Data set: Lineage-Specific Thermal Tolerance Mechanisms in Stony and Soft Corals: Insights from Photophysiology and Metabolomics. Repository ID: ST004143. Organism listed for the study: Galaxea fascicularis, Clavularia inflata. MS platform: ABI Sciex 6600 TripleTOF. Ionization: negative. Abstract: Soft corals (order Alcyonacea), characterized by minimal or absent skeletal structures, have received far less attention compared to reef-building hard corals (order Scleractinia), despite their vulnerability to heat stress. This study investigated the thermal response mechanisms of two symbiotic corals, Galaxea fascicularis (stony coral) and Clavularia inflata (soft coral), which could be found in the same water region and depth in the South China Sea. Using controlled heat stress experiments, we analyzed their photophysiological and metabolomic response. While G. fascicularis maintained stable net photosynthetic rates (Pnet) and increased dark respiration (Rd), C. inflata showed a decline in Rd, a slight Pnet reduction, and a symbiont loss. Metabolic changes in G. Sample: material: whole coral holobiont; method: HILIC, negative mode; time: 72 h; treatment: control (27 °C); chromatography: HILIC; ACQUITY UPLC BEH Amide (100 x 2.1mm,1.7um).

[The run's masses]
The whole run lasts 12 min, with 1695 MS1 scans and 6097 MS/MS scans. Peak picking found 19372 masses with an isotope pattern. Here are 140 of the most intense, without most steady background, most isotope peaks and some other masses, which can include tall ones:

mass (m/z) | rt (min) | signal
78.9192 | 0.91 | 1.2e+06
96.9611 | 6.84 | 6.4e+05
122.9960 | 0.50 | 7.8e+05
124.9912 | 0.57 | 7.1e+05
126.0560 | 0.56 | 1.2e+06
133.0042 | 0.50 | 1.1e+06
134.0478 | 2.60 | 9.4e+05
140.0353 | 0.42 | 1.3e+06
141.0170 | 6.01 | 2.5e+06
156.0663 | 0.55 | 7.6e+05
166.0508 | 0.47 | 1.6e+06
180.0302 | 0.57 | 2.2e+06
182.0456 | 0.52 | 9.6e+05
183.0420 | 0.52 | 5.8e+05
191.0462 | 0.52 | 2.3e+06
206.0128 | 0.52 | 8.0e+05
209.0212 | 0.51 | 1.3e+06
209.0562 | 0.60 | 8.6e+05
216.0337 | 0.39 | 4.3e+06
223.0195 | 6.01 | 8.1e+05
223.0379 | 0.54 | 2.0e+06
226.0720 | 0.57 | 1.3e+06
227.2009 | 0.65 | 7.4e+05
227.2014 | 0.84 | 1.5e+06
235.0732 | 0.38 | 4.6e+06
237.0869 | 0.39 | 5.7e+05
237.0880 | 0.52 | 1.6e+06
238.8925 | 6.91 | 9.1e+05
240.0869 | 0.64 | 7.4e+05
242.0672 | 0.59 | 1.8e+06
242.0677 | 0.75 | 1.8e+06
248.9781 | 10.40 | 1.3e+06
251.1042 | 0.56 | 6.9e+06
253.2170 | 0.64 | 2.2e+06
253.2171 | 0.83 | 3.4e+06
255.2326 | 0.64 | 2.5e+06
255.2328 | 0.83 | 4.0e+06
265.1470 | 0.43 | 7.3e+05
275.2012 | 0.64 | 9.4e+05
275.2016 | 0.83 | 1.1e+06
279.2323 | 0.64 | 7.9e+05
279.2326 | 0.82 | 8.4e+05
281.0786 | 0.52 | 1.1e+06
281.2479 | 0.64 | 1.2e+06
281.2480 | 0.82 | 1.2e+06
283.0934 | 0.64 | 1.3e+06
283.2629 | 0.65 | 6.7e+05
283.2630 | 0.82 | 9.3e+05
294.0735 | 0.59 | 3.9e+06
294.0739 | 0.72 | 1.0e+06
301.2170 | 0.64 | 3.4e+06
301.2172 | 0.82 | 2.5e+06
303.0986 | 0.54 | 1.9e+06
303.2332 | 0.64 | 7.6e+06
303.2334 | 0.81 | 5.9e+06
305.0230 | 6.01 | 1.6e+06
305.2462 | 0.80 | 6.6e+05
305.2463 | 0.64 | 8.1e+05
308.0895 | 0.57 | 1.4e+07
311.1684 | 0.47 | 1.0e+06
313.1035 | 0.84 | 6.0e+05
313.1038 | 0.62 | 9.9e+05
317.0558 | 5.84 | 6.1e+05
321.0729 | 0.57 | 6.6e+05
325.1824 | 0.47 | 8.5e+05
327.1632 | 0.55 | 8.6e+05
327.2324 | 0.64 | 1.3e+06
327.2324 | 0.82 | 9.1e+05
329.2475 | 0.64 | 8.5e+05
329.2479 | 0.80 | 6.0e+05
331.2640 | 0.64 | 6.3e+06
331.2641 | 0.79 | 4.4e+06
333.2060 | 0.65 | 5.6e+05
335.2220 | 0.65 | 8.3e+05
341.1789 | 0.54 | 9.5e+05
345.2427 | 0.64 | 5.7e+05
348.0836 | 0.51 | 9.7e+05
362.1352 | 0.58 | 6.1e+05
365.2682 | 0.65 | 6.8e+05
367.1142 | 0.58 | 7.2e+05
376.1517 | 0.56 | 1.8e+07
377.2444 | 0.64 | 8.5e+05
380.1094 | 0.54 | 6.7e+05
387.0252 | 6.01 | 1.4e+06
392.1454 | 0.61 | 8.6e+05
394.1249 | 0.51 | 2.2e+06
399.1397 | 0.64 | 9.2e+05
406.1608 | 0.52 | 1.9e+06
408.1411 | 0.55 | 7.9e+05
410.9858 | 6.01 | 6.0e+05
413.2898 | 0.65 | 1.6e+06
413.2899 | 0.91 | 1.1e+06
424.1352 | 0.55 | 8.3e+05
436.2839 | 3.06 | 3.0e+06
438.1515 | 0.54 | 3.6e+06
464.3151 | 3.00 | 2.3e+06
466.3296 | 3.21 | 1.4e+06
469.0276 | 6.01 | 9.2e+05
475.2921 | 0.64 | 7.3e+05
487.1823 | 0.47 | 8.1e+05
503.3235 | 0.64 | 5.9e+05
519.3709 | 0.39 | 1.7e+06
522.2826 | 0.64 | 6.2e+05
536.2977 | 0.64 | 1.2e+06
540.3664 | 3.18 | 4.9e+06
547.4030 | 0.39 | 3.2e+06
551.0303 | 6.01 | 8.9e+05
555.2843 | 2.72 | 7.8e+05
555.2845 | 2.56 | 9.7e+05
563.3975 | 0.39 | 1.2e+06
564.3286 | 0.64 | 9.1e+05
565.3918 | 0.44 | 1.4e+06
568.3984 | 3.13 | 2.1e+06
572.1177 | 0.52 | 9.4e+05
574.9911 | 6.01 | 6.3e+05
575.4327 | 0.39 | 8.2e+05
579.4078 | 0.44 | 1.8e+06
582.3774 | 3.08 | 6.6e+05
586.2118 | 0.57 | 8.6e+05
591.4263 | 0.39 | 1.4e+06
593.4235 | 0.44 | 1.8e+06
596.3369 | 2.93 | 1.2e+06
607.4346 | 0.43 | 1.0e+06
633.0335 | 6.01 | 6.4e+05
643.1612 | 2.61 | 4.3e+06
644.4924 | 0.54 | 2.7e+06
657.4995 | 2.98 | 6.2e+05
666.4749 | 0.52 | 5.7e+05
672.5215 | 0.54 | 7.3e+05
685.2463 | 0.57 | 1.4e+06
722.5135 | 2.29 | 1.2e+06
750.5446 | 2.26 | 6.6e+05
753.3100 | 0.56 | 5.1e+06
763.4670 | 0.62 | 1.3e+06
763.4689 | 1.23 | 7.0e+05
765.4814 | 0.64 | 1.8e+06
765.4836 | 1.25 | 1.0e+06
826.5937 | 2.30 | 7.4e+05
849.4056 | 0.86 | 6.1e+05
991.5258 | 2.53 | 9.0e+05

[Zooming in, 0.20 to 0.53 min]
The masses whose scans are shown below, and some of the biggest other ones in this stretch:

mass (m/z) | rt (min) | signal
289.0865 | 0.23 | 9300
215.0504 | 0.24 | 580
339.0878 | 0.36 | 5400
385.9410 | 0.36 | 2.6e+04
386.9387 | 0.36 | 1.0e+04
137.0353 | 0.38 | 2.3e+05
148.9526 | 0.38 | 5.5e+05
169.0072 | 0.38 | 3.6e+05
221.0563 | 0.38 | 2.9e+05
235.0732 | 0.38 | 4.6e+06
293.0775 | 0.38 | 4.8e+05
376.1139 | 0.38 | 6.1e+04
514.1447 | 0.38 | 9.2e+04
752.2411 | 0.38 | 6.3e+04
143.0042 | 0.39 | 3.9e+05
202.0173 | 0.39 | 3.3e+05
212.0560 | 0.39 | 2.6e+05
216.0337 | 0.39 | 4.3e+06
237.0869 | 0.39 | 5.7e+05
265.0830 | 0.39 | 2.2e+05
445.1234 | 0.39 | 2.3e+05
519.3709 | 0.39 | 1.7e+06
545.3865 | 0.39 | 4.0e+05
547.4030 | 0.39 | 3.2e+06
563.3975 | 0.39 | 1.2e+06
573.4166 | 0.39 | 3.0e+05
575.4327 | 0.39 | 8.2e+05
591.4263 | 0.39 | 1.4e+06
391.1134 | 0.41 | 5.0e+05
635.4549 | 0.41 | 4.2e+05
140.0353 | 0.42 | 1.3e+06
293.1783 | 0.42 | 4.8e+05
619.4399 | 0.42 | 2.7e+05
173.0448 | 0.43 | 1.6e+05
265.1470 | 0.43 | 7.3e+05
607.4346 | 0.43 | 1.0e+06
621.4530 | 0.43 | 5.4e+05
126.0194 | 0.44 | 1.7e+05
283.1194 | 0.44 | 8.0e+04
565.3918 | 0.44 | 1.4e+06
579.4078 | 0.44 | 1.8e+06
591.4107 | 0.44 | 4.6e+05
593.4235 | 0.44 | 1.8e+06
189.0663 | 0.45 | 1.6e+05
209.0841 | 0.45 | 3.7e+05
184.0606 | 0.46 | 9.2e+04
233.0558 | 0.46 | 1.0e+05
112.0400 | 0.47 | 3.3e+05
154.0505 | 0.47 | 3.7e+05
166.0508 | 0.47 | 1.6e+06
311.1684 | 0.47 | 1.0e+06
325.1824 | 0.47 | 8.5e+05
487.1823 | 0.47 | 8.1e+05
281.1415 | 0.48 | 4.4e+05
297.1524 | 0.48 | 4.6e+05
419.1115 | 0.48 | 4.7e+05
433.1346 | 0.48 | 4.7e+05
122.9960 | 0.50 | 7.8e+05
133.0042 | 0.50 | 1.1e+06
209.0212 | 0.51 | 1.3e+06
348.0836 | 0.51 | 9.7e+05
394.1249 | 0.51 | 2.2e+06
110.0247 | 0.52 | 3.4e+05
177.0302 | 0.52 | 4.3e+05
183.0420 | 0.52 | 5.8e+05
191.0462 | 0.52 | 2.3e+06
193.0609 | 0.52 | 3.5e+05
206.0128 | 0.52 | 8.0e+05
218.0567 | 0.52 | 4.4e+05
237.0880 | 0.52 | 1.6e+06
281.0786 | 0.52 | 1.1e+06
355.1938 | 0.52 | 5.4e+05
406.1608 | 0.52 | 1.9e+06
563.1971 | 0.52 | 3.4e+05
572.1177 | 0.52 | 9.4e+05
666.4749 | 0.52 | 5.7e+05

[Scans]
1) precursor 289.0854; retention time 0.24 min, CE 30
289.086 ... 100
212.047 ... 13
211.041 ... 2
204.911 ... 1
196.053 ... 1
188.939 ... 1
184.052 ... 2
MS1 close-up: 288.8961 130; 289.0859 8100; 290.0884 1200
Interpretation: Likely formula C19H14O3 ([M-H]-, ion C19H13O3-). Class: Benzene and substituted derivatives.
Possible structures for C19H14O3 [M-H]- (probability): (4-hydroxyphenyl)-(4-phenoxyphenyl)methanone, O=C(c1ccc(O)cc1)c1ccc(Oc2ccccc2)cc1, p=8%; Aurin, O=C1C=CC(=C(c2ccc(O)cc2)c2ccc(O)cc2)C=C1, p=6%; none of these, p=86%

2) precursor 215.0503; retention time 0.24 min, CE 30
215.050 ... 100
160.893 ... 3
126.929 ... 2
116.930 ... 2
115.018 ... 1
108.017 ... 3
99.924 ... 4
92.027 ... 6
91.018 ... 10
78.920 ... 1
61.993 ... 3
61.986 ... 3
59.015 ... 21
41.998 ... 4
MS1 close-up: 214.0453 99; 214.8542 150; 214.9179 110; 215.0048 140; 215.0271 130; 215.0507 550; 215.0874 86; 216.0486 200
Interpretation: Low-mass fragments fit 59.015 C2H3O2-. Tentative formulas, best first: C8H11N2O3S-, score 0.29. The spectrum may be mixed.

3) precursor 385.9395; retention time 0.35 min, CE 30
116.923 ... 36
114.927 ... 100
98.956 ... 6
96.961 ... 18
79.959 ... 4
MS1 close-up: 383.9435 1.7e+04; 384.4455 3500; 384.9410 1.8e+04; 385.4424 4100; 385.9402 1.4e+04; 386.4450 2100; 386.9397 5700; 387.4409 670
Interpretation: Likely inorganic or metal-containing ion.

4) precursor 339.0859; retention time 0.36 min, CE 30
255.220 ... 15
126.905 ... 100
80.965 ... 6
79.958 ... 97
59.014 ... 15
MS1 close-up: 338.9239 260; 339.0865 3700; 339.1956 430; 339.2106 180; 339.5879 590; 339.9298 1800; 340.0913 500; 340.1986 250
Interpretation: Ion formula C14H15N2O8-; adduct and structure open. This ion alone may not settle the call. Much of the strong signal is not assigned to this ion.

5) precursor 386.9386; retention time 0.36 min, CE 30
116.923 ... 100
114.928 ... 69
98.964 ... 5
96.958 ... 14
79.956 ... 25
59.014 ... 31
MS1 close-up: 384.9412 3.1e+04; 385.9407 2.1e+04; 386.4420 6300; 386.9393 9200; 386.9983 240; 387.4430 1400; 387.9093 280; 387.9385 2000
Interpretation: Likely inorganic or metal-containing ion.

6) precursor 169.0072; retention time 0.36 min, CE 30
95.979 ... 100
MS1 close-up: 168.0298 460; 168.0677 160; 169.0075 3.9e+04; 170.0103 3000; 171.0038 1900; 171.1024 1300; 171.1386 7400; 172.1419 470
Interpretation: Ion formula probably C6H5N2O2S-.

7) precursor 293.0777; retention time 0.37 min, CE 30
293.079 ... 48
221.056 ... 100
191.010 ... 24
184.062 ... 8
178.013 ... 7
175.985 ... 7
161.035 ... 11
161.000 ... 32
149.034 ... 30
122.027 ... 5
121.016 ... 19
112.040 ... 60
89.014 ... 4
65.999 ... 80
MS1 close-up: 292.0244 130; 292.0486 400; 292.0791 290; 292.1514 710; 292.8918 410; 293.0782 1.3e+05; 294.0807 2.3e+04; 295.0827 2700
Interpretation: Likely formula C13H14N2O6 ([M-H]-, ion C13H13N2O6-).
Possible structures for C13H14N2O6 [M-H]- (probability): CCOC(=O)C(C#N)(C=C(C#N)C(=O)OC)C(=O)OCC (in silico), p=15%; none of these, p=85%

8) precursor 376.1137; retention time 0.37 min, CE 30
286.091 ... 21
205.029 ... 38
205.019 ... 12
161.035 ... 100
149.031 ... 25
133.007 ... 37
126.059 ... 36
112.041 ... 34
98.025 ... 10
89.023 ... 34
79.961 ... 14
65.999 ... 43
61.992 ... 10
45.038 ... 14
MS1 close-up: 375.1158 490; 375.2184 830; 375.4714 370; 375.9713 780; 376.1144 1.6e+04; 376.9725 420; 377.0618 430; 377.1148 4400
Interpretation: Low-mass fragments fit 112.041 C5H6NO2-, 98.025 C4H4NO2-, 89.023 C3H5O3-. Tentative formulas, best first: C18H19FN3O3S-, score 0.09.

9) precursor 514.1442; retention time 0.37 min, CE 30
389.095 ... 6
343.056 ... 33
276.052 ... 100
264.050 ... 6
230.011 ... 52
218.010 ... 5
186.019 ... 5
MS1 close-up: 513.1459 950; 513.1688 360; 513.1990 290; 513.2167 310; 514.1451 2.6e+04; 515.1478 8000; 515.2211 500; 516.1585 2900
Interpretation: Tentative formulas, best first: C24H24N3O10-, score 0.09.

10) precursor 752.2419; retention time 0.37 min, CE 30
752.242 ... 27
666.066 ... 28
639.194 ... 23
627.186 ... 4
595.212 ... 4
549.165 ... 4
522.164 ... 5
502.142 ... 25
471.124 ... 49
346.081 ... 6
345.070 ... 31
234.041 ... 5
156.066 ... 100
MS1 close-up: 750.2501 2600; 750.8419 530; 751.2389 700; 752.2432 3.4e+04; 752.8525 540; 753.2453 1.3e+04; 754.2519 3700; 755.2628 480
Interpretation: Tentative formulas, best first: C34H42NO18-, score 0.53. If right, neutral C34H43NO18, [M-H]-.

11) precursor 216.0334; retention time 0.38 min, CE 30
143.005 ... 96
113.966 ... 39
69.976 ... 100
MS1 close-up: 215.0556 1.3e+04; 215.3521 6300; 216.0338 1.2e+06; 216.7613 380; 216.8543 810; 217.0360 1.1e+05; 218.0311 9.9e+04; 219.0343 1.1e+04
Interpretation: Ion formula probably C8H10NO4S-.

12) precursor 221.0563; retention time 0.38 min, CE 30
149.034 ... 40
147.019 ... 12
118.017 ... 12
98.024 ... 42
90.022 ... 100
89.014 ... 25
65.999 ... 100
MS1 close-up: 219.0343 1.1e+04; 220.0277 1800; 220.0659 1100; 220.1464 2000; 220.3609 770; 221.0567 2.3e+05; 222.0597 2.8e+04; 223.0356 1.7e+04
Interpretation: Comes out with scan 7, whose fragments include this mass, so it may be a piece broken off in the ion source. Going by this scan only: Ion formula C10H9N2O4-; adduct and structure open.

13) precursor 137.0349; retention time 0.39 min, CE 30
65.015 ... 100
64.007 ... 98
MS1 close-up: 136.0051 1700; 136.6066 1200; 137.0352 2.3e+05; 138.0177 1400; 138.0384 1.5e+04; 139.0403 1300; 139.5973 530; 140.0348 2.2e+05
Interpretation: Likely formula C6H6N2O2 ([M-H]-, ion C6H5N2O2-).

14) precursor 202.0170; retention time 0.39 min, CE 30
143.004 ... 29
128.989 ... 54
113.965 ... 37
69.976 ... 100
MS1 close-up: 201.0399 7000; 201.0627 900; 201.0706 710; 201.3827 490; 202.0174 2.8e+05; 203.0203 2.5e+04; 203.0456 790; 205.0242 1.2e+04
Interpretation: Precursor loses C5H8O4 to 69.976. Likely formula C7H9NO4S ([M-H]-, ion C7H8NO4S-).

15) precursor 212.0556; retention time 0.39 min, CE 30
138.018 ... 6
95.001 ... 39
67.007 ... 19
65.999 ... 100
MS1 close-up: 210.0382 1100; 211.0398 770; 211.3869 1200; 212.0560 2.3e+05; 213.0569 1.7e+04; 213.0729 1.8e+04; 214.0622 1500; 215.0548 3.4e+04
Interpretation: Likely formula C9H11NO5 ([M-H]-, ion C9H10NO5-).
Possible structures for C9H11NO5 [M-H]- (probability): diethyl 2-cyano-3-oxobutanedioate, CCOC(=O)C(=O)C(C#N)C(=O)OCC, p=41%; diethyl 1,2-oxazole-4,5-dicarboxylate, CCOC(=O)c1cnoc1C(=O)OCC, p=6%; none of these, p=53%

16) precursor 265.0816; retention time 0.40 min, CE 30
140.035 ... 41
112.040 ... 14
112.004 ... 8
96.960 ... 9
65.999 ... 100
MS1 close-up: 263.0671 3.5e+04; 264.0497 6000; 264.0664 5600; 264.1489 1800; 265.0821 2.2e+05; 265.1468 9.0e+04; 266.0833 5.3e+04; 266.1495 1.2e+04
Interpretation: Ion formula probably C12H13N2O5-. This ion alone may not settle the call.

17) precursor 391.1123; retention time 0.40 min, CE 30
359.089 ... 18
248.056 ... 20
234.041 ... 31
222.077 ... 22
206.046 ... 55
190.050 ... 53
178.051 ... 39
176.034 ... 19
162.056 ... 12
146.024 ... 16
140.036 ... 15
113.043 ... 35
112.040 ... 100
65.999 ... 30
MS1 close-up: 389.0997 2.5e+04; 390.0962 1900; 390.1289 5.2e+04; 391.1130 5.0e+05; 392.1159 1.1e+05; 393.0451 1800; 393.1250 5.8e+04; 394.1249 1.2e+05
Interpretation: Precursor loses CH4O to 359.089. Likely formula C18H20N2O8 ([M-H]-, ion C18H19N2O8-).

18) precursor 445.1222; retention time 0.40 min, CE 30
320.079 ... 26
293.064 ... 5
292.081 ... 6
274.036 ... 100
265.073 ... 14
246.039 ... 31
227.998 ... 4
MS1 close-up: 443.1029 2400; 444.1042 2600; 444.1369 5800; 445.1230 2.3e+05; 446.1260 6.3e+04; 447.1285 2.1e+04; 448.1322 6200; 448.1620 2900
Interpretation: Tentative formulas, best first: C14H26N2O12P-, score 0.14; C16H21N4O11-, score 0.13.

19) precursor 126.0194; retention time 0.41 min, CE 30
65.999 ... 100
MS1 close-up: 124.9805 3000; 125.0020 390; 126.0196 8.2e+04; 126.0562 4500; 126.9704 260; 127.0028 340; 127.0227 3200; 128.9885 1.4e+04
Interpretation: Precursor loses C2H4O2 to 65.999. Ion formula C5H4NO3-; adduct and structure open. A better scan would help confirm this.

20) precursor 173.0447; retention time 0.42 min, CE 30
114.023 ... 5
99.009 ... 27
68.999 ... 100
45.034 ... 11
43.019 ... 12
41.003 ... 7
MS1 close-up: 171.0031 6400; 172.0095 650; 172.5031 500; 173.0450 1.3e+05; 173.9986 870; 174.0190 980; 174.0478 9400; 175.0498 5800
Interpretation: Ion formula C7H9O5-; adduct and structure open.

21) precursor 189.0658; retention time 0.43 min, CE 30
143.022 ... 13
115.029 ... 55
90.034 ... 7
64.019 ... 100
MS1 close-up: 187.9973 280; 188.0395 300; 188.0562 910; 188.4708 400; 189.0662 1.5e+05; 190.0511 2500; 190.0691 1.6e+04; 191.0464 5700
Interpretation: Ion formula probably C10H9N2O2-.

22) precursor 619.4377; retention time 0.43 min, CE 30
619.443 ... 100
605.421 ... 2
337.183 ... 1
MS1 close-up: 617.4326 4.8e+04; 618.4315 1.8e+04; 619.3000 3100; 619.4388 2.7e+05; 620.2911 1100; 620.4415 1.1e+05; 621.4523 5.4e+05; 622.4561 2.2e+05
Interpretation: Ion formula probably C40H59O5-. This ion alone may not settle the call.

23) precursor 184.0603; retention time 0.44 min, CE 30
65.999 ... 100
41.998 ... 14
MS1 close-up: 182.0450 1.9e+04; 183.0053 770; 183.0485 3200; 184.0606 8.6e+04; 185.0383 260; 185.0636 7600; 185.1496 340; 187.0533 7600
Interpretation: Likely formula C8H11NO4 ([M-H]-, ion C8H10NO4-).

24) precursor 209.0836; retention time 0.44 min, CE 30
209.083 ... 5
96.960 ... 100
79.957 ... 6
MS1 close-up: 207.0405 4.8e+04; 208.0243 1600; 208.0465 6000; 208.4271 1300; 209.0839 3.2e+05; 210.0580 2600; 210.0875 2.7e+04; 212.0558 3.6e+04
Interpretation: Likely formula C8H18O4S ([M-H]-, ion C8H17O4S-). Class: Organic sulfuric acids and derivatives.

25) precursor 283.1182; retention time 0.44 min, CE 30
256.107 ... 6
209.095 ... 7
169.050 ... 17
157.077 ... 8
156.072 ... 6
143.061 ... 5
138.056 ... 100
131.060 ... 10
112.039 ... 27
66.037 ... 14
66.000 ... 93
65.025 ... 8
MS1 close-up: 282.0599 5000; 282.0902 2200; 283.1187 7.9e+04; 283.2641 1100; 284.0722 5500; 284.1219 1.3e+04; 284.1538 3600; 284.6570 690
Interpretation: Ion formula probably C15H15N4O2-.

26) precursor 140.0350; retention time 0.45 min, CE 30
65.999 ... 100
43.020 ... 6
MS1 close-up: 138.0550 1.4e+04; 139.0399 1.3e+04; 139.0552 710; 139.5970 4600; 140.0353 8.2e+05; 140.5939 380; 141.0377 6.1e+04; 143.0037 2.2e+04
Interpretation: Ion formula C6H6NO3-; adduct and structure open.

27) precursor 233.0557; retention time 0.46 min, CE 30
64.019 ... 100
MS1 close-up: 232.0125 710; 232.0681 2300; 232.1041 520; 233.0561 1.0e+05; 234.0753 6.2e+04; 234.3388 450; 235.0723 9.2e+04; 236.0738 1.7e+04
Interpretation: Ion formula probably C11H9N2O4-. This ion alone may not settle the call.

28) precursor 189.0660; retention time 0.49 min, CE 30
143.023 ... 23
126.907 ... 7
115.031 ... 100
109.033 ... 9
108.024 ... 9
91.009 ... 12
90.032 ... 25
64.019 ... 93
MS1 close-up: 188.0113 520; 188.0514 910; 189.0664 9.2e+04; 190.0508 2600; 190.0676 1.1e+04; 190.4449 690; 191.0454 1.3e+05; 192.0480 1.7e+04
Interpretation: Precursor loses C2H6O to 143.023. Ion formula probably C10H9N2O2-.

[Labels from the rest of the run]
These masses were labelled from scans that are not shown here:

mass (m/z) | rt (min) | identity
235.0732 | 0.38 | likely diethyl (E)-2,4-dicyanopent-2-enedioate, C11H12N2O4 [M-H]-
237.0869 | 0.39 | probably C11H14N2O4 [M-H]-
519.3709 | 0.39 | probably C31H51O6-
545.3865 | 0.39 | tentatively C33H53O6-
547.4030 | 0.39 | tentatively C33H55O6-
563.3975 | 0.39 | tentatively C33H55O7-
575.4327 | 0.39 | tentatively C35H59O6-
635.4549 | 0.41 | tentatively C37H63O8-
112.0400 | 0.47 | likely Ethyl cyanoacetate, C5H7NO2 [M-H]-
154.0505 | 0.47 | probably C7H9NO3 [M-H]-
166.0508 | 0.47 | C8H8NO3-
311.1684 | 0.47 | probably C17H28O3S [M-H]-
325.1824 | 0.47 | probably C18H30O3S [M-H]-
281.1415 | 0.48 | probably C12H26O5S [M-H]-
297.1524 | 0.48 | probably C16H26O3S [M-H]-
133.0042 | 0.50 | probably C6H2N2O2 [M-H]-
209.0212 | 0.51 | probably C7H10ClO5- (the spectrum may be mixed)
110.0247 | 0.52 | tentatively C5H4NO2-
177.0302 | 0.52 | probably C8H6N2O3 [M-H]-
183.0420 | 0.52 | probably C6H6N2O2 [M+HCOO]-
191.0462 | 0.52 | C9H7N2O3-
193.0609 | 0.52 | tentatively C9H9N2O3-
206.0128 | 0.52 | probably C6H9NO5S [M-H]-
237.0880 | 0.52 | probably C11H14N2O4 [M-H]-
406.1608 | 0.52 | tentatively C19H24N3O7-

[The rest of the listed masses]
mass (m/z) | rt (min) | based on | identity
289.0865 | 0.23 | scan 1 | probably C19H14O3 [M-H]-
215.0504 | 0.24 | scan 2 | no label
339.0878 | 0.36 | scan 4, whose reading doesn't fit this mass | no label
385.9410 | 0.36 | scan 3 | probably an inorganic or metal-containing ion
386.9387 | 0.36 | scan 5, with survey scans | probably an isotope peak of 385.9410
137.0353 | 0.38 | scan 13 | probably C6H6N2O2 [M-H]-
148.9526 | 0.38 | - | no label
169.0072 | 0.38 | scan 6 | tentatively C6H5N2O2S-
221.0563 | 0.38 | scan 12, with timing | C10H9N2O4-, probably an in-source fragment of the molecule that gives 293.0775 (C13H14N2O6)
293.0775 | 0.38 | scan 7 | probably C13H14N2O6 [M-H]-
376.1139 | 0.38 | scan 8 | no label
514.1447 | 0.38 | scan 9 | no label
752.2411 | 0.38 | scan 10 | no label
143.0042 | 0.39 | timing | probably an in-source fragment of the molecule that gives 216.0337 (tentatively C8H10NO4S-)
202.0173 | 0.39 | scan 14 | probably C7H9NO4S [M-H]-
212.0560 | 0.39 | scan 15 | probably C9H11NO5 [M-H]-
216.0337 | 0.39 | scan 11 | tentatively C8H10NO4S-
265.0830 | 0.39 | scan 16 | tentatively C12H13N2O5-
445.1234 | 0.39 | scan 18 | no label
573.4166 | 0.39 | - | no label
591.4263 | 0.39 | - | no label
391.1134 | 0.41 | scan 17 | probably C18H20N2O8 [M-H]-
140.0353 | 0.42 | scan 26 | C6H6NO3-
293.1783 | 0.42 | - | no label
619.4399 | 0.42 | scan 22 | tentatively C40H59O5-
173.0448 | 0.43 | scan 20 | C7H9O5-
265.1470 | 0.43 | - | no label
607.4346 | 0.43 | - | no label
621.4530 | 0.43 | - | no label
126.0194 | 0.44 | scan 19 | probably C5H4NO3-
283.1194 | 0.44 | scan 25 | tentatively C15H15N4O2-
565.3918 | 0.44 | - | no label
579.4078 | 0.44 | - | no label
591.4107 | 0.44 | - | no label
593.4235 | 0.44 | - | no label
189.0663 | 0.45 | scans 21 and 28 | tentatively C10H9N2O2-
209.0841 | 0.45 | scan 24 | probably C8H18O4S [M-H]-
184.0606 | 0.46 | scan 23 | probably C8H11NO4 [M-H]-
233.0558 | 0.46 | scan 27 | tentatively C11H9N2O4-
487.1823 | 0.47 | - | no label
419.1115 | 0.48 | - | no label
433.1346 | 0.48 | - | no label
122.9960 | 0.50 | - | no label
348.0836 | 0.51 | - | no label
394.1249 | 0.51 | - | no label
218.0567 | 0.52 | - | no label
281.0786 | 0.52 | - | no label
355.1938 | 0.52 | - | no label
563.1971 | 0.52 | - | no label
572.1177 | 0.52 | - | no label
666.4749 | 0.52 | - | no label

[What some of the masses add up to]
- At 0.38 min, 2 masses probably come from one molecule, C13H14N2O6: 293.0775 [M-H]- and 221.0563 fragment.